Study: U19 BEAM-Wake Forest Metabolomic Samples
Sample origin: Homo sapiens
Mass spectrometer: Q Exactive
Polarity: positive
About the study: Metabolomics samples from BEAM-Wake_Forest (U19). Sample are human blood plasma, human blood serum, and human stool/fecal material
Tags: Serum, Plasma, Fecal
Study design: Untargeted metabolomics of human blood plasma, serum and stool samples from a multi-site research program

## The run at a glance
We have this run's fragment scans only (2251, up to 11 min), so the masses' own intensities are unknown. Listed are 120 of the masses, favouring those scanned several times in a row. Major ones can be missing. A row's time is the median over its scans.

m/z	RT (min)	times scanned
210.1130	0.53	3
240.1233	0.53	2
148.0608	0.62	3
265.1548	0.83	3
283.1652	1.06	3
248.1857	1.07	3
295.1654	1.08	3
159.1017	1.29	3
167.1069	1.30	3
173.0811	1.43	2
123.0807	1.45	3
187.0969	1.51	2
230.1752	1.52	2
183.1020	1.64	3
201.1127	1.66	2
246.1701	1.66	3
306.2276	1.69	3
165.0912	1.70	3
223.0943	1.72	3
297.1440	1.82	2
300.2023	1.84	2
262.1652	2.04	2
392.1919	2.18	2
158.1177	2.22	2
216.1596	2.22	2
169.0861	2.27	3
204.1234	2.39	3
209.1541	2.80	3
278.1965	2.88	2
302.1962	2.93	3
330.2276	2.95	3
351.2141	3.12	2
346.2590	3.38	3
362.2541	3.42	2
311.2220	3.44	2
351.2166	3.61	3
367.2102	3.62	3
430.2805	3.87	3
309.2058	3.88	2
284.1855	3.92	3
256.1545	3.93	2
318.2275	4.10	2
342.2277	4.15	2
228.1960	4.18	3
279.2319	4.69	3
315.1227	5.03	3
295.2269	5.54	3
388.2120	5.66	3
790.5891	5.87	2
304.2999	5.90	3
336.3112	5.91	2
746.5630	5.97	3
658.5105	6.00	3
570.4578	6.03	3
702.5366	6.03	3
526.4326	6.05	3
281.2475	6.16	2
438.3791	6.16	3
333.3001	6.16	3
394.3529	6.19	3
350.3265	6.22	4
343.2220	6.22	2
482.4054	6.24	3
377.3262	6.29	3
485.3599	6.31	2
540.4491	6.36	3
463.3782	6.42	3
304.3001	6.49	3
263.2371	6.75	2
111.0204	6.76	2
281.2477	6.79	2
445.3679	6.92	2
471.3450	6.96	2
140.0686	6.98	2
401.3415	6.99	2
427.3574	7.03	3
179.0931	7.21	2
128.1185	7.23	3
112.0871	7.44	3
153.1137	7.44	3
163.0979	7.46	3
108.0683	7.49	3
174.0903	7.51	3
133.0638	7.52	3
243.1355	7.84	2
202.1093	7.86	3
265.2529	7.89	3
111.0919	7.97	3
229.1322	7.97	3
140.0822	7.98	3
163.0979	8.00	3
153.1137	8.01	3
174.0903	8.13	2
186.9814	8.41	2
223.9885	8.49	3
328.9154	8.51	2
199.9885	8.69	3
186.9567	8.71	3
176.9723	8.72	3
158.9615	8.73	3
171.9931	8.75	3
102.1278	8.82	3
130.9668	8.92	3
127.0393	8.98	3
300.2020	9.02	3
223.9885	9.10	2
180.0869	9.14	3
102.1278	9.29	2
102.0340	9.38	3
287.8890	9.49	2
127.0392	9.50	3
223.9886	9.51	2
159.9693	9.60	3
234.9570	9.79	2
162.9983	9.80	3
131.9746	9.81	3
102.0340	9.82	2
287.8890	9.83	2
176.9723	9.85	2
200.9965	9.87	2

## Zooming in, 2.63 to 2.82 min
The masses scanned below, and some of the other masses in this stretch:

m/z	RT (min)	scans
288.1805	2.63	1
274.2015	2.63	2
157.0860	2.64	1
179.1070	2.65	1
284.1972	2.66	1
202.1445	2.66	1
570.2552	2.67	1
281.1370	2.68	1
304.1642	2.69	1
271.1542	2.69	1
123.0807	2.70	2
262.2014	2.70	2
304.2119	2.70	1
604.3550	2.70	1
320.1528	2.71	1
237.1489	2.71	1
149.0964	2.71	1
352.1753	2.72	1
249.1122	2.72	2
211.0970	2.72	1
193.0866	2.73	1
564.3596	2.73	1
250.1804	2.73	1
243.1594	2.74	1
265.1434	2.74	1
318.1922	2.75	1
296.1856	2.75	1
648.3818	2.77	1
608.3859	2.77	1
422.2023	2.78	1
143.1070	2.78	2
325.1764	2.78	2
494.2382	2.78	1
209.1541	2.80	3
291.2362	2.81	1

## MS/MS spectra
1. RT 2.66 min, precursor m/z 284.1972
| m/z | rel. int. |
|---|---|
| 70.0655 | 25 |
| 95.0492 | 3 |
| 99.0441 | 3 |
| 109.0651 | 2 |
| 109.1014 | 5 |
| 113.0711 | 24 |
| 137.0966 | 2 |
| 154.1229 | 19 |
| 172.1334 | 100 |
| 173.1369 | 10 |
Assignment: Tentative composition C14H26N3O3+.
Peaks: 70.0655 C4H8N+; 109.1014 C8H13+ loss of C6H13N3O3; 113.0711 C5H9N2O+ loss of C9H17NO2; 154.1229 C9H16NO+ loss of C5H10N2O2; 172.1334 C9H18NO2+ loss of C5H8N2O

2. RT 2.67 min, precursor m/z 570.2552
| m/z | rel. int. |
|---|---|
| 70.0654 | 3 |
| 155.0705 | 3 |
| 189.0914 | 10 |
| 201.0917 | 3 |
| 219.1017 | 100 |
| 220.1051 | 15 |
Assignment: [M+NH4]+ of C27H36O12; a weak lead is 5'-Methoxyisolariciresinol 3alpha-O-beta-glucopyranoside, COc1cc2c(cc1O)C(c1cc(OC)c(O)c(OC)c1)C(COC1OC(CO)C(O)C(O)C1O)C(CO)C2 or something close to it.
Candidates for C27H36O12 [M+NH4]+, with the chance of each: 5'-Methoxyisolariciresinol 3alpha-O-beta-glucopyranoside, COc1cc2c(cc1O)C(c1cc(OC)c(O)c(OC)c1)C(COC1OC(CO)C(O)C(O)C1O)C(CO)C2 (0.18); Lyoniside, COc1cc(C2c3c(cc(OC)c(O)c3OC)CC(CO)C2COC2OCC(O)C(O)C2O)cc(OC)c1O (0.13); not listed (0.69)
Peaks: 189.0914 C12H13O2+; 219.1017 C13H15O3+

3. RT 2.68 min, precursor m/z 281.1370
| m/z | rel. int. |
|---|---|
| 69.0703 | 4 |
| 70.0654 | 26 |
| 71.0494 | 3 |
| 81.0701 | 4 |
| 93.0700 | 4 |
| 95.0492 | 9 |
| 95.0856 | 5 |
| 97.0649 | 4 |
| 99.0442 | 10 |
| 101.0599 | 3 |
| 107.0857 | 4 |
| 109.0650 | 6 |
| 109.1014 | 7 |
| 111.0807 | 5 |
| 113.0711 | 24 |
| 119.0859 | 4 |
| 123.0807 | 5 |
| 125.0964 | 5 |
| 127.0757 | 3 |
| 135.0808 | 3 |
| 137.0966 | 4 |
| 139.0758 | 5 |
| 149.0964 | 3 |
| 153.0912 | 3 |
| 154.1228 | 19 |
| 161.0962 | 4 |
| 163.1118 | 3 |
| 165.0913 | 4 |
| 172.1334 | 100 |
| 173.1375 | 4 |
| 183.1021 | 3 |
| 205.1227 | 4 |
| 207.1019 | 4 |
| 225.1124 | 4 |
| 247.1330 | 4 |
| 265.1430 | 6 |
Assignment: Small ions: 172.1334 C9H18NO2+, 123.0807 C8H11O+, 113.0711 C5H9N2O+, 111.0807 C7H11O+, 109.1014 C8H13+, 109.0650 C7H9O+, 99.0442 C5H7O2+, 95.0492 C6H7O+, 70.0654 C4H8N+. No formula scored well. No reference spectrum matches.

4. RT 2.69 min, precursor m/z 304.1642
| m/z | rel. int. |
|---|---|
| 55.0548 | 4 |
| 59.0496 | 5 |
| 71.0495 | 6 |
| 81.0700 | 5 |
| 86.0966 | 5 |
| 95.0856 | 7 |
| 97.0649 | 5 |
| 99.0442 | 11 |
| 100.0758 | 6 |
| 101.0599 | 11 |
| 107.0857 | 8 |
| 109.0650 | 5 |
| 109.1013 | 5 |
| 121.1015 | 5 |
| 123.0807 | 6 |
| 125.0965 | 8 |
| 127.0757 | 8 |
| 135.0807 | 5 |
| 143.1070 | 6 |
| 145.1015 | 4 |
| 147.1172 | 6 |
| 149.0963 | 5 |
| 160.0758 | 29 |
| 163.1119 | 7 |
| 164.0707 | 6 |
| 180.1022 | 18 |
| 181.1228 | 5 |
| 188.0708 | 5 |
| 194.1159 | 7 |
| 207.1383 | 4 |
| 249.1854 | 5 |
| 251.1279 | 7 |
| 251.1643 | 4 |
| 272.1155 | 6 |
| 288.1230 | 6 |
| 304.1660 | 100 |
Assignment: Small ions: 163.1119 C11H15O+, 149.0963 C10H13O+, 147.1172 C11H15+, 145.1015 C11H13+, 143.1070 C8H15O2+, 135.0807 C9H11O+, 127.0757 C7H11O2+, 125.0965 C8H13O+, 123.0807 C8H11O+, 121.1015 C9H13+, 109.1013 C8H13+, 109.0650 C7H9O+, 107.0857 C8H11+, 101.0599 C5H9O2+, 100.0758 C5H10NO+, 99.0442 C5H7O2+, 97.0649 C6H9O+, 95.0856 C7H11+, 86.0966 C5H12N+, 81.0700 C6H9+, 71.0495 C4H7O+, 59.0496 C3H7O+, 55.0548 C4H7+. No formula scored well. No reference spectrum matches.

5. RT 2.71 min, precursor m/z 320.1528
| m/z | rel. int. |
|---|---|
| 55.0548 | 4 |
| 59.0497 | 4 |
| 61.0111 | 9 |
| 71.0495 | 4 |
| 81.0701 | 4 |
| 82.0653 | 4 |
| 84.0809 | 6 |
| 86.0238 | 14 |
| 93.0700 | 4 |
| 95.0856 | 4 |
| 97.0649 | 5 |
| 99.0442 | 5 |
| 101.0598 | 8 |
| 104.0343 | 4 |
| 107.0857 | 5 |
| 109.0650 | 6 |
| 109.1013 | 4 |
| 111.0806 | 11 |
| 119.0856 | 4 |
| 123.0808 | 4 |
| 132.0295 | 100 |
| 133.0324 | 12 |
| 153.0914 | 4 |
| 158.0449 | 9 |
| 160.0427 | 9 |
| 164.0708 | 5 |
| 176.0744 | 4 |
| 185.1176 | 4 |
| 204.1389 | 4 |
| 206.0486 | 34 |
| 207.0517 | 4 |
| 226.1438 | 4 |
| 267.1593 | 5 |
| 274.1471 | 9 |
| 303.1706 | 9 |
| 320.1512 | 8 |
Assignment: Ion C14H26NO5S+, likely [M+H]+ of C14H25NO5S; structure open. Likely class: Carboxylic acids and derivatives.
Candidates for C14H25NO5S [M+H]+, with the chance of each: CCCCCC(=O)CC(NC(CCSC)C(=O)O)C(=O)O (in silico) (0.17); not listed (0.83)
Peaks: 61.0111 C2H5S+; 84.0809 C5H10N+; 86.0238 C3H4NO2+; 95.0856 C7H11+; 97.0649 C6H9O+; 99.0442 C5H7O2+; 101.0598 C5H9O2+; 107.0857 C8H11+; 109.0650 C7H9O+; 111.0806 C7H11O+; 132.0295 C4H6NO4+ loss of C10H20OS; 158.0449 C6H8NO4+ loss of C8H18OS; 160.0427 C6H10NO2S+ loss of C8H16O3; 164.0708 C9H10NO2+; 204.1389 C13H18NO+; 206.0486 C7H12NO4S+ loss of C7H14O; 274.1471 C13H24NO3S+ loss of CH2O2; 320.1512 precursor

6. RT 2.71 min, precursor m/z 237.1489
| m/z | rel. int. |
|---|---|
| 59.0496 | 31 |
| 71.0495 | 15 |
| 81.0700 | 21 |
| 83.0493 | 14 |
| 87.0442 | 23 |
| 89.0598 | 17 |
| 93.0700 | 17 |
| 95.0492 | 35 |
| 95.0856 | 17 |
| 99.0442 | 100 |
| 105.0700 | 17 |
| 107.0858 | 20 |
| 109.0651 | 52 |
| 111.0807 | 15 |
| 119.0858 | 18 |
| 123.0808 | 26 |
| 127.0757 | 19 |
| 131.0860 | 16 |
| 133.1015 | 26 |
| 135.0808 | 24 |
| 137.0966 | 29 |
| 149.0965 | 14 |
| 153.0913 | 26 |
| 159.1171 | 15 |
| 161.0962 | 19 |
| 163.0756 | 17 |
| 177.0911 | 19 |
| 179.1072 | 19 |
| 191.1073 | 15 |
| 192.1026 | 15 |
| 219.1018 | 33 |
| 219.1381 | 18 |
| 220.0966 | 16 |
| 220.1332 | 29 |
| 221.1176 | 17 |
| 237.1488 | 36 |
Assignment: Ion formula C14H21O3+; adduct and structure open.
Peaks: 59.0496 C3H7O+ loss of C11H14O2; 71.0495 C4H7O+ loss of C10H14O2; 81.0700 C6H9+ loss of C8H12O3; 83.0493 C5H7O+ loss of C9H14O2; 87.0442 C4H7O2+ loss of C10H14O; 93.0700 C7H9+ loss of C7H12O3; 95.0492 C6H7O+ loss of C8H14O2; 95.0856 C7H11+ loss of C7H10O3; 99.0442 C5H7O2+ loss of C9H14O; 105.0700 C8H9+ loss of C6H12O3; 107.0858 C8H11+ loss of C6H10O3; 109.0651 C7H9O+ loss of C7H12O2; 111.0807 C7H11O+ loss of C7H10O2; 119.0858 C9H11+ loss of C5H10O3; 123.0808 C8H11O+ loss of C6H10O2; 127.0757 C7H11O2+ loss of C7H10O; 131.0860 C10H11+ loss of C4H10O3; 133.1015 C10H13+ loss of C4H8O3; 135.0808 C9H11O+ loss of C5H10O2; 137.0966 C9H13O+ loss of C5H8O2; 149.0965 C10H13O+ loss of C4H8O2; 153.0913 C9H13O2+ loss of C5H8O; 159.1171 C12H15+ loss of C2H6O3; 161.0962 C11H13O+ loss of C3H8O2; 163.0756 C10H11O2+ loss of C4H10O; 177.0911 C11H13O2+ loss of C3H8O; 179.1072 C11H15O2+ loss of C3H6O; 191.1073 C12H15O2+ loss of C2H6O; 219.1381 C14H19O2+ loss of H2O; 221.1176 C13H17O3+ loss of CH4; 237.1488 precursor

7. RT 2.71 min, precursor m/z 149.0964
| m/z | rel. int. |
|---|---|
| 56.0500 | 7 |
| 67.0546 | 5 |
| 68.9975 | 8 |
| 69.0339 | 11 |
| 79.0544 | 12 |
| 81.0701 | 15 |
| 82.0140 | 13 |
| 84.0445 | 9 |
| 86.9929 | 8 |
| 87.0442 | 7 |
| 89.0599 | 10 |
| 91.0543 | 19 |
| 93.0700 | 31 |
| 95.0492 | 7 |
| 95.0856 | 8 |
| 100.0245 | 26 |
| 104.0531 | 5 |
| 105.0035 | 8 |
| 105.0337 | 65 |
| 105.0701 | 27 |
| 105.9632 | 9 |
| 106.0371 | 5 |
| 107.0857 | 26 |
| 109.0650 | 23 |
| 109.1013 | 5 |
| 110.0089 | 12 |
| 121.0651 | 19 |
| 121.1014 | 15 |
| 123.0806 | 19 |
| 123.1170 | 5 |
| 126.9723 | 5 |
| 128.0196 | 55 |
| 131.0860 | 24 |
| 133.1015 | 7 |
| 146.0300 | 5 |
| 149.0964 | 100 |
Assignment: Ion formula C10H13O+; adduct and structure open.
Peaks: 67.0546 C5H7+ loss of C5H6O; 69.0339 C4H5O+ loss of C6H8; 79.0544 C6H7+ loss of C4H6O; 81.0701 C6H9+ loss of C4H4O; 91.0543 C7H7+ loss of C3H6O; 93.0700 C7H9+ loss of C3H4O; 95.0492 C6H7O+ loss of C4H6; 95.0856 C7H11+ loss of C3H2O; 105.0337 C7H5O+ loss of C3H8; 105.0701 C8H9+ loss of C2H4O; 107.0857 C8H11+ loss of C2H2O; 109.0650 C7H9O+ loss of C3H4; 121.0651 C8H9O+ loss of C2H4; 121.1014 C9H13+ loss of CO; 123.0806 C8H11O+ loss of C2H2; 131.0860 C10H11+ loss of H2O; 149.0964 precursor

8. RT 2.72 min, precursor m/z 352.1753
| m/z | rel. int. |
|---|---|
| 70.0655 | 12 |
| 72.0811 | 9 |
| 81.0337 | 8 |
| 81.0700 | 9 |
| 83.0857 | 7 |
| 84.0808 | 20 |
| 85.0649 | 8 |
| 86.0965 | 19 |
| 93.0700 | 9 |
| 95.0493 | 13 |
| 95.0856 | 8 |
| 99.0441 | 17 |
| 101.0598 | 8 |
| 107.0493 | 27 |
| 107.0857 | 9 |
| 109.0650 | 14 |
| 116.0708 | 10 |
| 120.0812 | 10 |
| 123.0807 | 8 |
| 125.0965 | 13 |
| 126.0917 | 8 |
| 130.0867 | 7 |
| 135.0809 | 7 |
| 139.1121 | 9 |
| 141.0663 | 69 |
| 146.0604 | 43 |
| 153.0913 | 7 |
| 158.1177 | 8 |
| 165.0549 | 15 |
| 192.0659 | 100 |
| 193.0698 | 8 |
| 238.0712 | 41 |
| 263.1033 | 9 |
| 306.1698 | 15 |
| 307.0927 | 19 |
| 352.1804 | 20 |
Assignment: Ion C18H26NO6+, likely [M+H]+ of C18H25NO6; structure open. Likely class: Carboxylic acids and derivatives.
Peaks: 70.0655 C4H8N+; 72.0811 C4H10N+; 81.0337 C5H5O+; 81.0700 C6H9+; 83.0857 C6H11+; 84.0808 C5H10N+; 85.0649 C5H9O+; 86.0965 C5H12N+; 93.0700 C7H9+; 95.0493 C6H7O+; 95.0856 C7H11+; 99.0441 C5H7O2+; 101.0598 C5H9O2+; 107.0493 C7H7O+; 107.0857 C8H11+; 109.0650 C7H9O+; 116.0708 C5H10NO2+; 120.0812 C8H10N+; 123.0807 C8H11O+; 125.0965 C8H13O+; 126.0917 C7H12NO+; 130.0867 C6H12NO2+; 135.0809 C9H11O+; 139.1121 C9H15O+; 146.0604 C9H8NO+; 153.0913 C9H13O2+ loss of C9H13NO4; 158.1177 C8H16NO2+ loss of C10H10O4; 165.0549 C9H9O3+ loss of C9H17NO3; 192.0659 C10H10NO3+ loss of C8H16O3; 238.0712 C11H12NO5+ loss of C7H14O; 306.1698 C17H24NO4+ loss of CH2O2

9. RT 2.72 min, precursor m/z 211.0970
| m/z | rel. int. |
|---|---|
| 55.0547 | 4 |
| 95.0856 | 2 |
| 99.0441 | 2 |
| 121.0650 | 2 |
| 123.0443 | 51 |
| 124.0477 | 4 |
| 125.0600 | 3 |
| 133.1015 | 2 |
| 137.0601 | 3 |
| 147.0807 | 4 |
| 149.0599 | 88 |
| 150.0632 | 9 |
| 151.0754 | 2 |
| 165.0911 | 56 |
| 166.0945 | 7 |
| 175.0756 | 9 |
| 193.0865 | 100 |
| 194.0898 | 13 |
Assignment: Ion C11H15O4+, likely [M+H]+ of C11H14O4; structure open.
Candidates for C11H14O4 [M+H]+, with the chance of each: O=C(O)CCCCc1cc(O)cc(O)c1 (0.42); 5-34DiHydroxyPhenylValeric acid, O=C(O)CCCCc1ccc(O)c(O)c1 (0.08); not listed (0.50)
Peaks: 55.0547 C4H7+ loss of C7H8O4; 123.0443 C7H7O2+ loss of C4H8O2; 149.0599 C9H9O2+ loss of C2H6O2; 165.0911 C10H13O2+ loss of CH2O2; 175.0756 C11H11O2+ loss of 2 H2O; 193.0865 C11H13O3+ loss of H2O

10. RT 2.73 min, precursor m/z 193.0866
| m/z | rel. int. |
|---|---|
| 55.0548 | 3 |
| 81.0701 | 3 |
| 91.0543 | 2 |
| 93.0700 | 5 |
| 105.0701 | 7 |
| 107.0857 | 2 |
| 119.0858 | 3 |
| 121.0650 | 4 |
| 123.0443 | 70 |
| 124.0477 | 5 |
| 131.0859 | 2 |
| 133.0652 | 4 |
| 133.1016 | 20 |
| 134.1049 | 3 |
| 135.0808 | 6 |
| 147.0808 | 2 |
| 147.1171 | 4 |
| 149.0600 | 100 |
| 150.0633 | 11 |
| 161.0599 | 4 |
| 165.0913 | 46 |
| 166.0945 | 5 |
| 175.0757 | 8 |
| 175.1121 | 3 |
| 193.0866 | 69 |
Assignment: Ion formula C11H13O3+; adduct and structure open. May be an in-source fragment.
Peaks: 93.0700 C7H9+ loss of C4H4O3; 105.0701 C8H9+ loss of C3H4O3; 121.0650 C8H9O+ loss of C3H4O2; 123.0443 C7H7O2+ loss of C4H6O; 133.0652 C9H9O+ loss of C2H4O2; 135.0808 C9H11O+ loss of C2H2O2; 149.0600 C9H9O2+ loss of C2H4O; 161.0599 C10H9O2+ loss of CH4O; 165.0913 C10H13O2+ loss of CO; 175.0757 C11H11O2+ loss of H2O; 193.0866 precursor

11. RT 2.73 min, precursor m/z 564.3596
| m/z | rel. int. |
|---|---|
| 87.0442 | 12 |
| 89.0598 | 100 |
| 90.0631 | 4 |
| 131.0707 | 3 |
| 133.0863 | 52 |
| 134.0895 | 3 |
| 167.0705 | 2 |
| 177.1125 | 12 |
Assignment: Tentative: dodecaethylene glycol (C24H50O13, [M+NH4]+), OCCOCCOCCOCCOCCOCCOCCOCCOCCOCCOCCOCCO, or a close isomer.
Peaks: 87.0442 C4H7O2+; 89.0598 C4H9O2+; 131.0707 C6H11O3+; 133.0863 C6H13O3+; 177.1125 C8H17O4+

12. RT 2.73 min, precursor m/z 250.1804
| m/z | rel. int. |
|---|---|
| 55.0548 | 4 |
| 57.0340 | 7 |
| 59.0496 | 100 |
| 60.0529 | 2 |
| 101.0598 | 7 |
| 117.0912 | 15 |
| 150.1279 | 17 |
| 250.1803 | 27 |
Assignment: Ion formula C15H24NO2+; adduct and structure open.
Peaks: 57.0340 C3H5O+ loss of C12H19NO; 59.0496 C3H7O+ loss of C12H17NO; 101.0598 C5H9O2+ loss of C10H15N; 117.0912 C6H13O2+ loss of C9H11N; 150.1279 C10H16N+ loss of C5H8O2; 250.1803 precursor

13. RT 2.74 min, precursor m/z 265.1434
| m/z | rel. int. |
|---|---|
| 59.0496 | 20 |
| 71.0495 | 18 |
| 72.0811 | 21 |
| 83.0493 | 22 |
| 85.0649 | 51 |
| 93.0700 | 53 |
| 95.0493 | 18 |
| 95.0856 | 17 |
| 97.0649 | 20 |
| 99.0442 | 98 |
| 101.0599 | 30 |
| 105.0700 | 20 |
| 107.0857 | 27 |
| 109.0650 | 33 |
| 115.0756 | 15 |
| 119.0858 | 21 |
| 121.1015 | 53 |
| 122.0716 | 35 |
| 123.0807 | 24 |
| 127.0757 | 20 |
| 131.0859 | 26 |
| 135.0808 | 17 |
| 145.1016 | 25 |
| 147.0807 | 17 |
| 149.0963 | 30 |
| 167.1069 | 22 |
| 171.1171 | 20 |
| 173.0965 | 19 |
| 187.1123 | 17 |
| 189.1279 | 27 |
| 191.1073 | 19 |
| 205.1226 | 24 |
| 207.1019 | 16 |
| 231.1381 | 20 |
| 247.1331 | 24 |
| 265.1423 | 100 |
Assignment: The ion is best explained as C15H21O4+.
Peaks: 59.0496 C3H7O+; 71.0495 C4H7O+ loss of C11H14O3; 83.0493 C5H7O+ loss of C10H14O3; 85.0649 C5H9O+ loss of C10H12O3; 93.0700 C7H9+ loss of C8H12O4; 95.0493 C6H7O+ loss of C9H14O3; 95.0856 C7H11+ loss of C8H10O4; 97.0649 C6H9O+ loss of C9H12O3; 99.0442 C5H7O2+ loss of C10H14O2; 101.0599 C5H9O2+ loss of C10H12O2; 105.0700 C8H9+ loss of C7H12O4; 107.0857 C8H11+ loss of C7H10O4; 109.0650 C7H9O+ loss of C8H12O3; 115.0756 C6H11O2+ loss of C9H10O2; 119.0858 C9H11+ loss of C6H10O4; 121.1015 C9H13+ loss of C6H8O4; 123.0807 C8H11O+ loss of C7H10O3; 127.0757 C7H11O2+ loss of C8H10O2; 131.0859 C10H11+ loss of C5H10O4; 135.0808 C9H11O+ loss of C6H10O3; 145.1016 C11H13+ loss of C4H8O4; 147.0807 C10H11O+ loss of C5H10O3; 149.0963 C10H13O+ loss of C5H8O3; 167.1069 C10H15O2+ loss of C5H6O2; 171.1171 C13H15+ loss of C2H6O4; 173.0965 C12H13O+ loss of C3H8O3; 187.1123 C13H15O+ loss of C2H6O3; 189.1279 C13H17O+ loss of C2H4O3; 191.1073 C12H15O2+ loss of C3H6O2; 205.1226 C13H17O2+ loss of C2H4O2; 207.1019 C12H15O3+ loss of C3H6O; 247.1331 C15H19O3+ loss of H2O; 265.1423 precursor

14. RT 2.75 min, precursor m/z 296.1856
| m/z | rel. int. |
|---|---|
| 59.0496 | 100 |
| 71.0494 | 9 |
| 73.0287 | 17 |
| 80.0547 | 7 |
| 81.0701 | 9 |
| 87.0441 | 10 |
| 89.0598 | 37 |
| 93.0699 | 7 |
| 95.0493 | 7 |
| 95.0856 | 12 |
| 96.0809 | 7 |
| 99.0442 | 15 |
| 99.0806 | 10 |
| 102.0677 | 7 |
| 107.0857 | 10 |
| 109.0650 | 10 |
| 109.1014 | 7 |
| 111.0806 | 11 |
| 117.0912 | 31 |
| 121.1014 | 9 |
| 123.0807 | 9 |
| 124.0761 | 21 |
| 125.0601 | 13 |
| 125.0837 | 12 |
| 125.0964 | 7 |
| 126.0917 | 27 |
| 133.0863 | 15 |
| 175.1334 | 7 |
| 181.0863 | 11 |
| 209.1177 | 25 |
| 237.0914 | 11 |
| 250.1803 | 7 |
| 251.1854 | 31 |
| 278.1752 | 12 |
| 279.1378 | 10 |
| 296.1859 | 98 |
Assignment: Ion formula C16H26NO4+; adduct and structure open.
Peaks: 59.0496 C3H7O+; 71.0494 C4H7O+; 73.0287 C3H5O2+; 81.0701 C6H9+; 87.0441 C4H7O2+; 93.0699 C7H9+; 95.0493 C6H7O+; 95.0856 C7H11+; 96.0809 C6H10N+; 99.0442 C5H7O2+ loss of C11H19NO2; 99.0806 C6H11O+ loss of C10H15NO3; 107.0857 C8H11+ loss of C8H15NO4; 109.0650 C7H9O+ loss of C9H17NO3; 109.1014 C8H13+ loss of C8H13NO4; 111.0806 C7H11O+ loss of C9H15NO3; 117.0912 C6H13O2+ loss of C10H13NO2; 121.1014 C9H13+ loss of C7H13NO4; 123.0807 C8H11O+ loss of C8H15NO3; 124.0761 C7H10NO+ loss of C9H16O3; 125.0601 C7H9O2+ loss of C9H17NO2; 125.0964 C8H13O+ loss of C8H13NO3; 126.0917 C7H12NO+ loss of C9H14O3; 175.1334 C9H19O3+ loss of C7H7NO; 181.0863 C10H13O3+ loss of C6H13NO; 209.1177 C12H17O3+ loss of C4H9NO; 250.1803 C15H24NO2+ loss of CH2O2; 278.1752 C16H24NO3+ loss of H2O; 296.1859 precursor

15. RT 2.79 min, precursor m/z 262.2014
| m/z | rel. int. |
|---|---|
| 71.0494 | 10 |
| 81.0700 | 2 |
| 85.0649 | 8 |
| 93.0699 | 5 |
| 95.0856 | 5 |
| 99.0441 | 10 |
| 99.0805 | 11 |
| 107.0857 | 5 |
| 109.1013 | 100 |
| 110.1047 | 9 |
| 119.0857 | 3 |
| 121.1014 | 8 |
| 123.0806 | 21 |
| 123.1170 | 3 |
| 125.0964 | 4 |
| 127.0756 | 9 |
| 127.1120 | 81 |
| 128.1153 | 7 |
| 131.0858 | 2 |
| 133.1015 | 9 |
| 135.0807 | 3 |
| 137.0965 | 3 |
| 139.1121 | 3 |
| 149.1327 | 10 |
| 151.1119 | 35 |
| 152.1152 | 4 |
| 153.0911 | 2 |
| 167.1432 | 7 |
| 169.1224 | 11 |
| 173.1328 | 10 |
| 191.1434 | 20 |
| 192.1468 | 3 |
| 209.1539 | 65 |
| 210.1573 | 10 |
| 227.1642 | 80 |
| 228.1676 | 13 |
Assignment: Ion C13H28NO4+, likely [M+NH4]+ of C13H24O4; structure open.
Candidates for C13H24O4 [M+NH4]+, with the chance of each: CC(=O)CCC(O)C1(C)CCC(C(C)(C)O)O1 (0.11); not listed (0.89)
Peaks: 71.0494 C4H7O+ loss of C9H21NO3; 85.0649 C5H9O+ loss of C8H19NO3; 93.0699 C7H9+; 95.0856 C7H11+; 99.0441 C5H7O2+; 99.0805 C6H11O+ loss of C7H17NO3; 107.0857 C8H11+; 109.1013 C8H13+; 121.1014 C9H13+; 123.0806 C8H11O+; 127.0756 C7H11O2+; 127.1120 C8H15O+ loss of C5H13NO3; 133.1015 C10H13+; 149.1327 C11H17+; 151.1119 C10H15O+; 167.1432 C11H19O+; 169.1224 C10H17O2+; 173.1328 C13H17+; 191.1434 C13H19O+; 209.1539 C13H21O2+ loss of 2 H2O + NH3; 227.1642 C13H23O3+ loss of H2O + NH3

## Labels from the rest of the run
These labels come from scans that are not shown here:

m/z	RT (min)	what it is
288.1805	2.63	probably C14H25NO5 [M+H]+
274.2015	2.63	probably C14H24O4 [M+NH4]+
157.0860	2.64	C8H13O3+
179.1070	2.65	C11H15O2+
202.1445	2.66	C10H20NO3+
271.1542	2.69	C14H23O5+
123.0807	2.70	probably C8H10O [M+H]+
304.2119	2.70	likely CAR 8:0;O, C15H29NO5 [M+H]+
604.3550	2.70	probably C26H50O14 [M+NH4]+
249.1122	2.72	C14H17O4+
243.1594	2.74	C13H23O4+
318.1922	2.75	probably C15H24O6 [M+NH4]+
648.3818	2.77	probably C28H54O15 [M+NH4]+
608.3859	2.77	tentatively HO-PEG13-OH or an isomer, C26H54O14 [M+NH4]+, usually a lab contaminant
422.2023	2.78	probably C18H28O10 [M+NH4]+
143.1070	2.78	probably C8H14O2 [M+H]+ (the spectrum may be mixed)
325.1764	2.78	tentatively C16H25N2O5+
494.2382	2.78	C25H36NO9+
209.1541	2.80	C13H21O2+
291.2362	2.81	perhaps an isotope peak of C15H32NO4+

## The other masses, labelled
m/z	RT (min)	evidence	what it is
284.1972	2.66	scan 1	tentatively C14H26N3O3+
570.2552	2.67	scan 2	tentatively 5'-Methoxyisolariciresinol 3alpha-O-beta-glucopyranoside or an isomer, C27H36O12 [M+NH4]+
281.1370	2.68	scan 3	unassigned
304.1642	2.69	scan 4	unassigned
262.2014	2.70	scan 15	probably C13H24O4 [M+NH4]+
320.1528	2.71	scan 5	probably C14H25NO5S [M+H]+
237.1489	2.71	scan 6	C14H21O3+
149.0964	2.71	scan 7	C10H13O+
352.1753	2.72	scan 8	probably C18H25NO6 [M+H]+
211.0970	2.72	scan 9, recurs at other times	probably C11H14O4 [M+H]+ (perhaps background, or a peak's tail)
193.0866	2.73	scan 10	C11H13O3+
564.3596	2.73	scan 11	tentatively dodecaethylene glycol or an isomer, C24H50O13 [M+NH4]+, usually a lab contaminant
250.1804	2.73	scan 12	C15H24NO2+
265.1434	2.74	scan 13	C15H21O4+
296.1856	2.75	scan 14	C16H26NO4+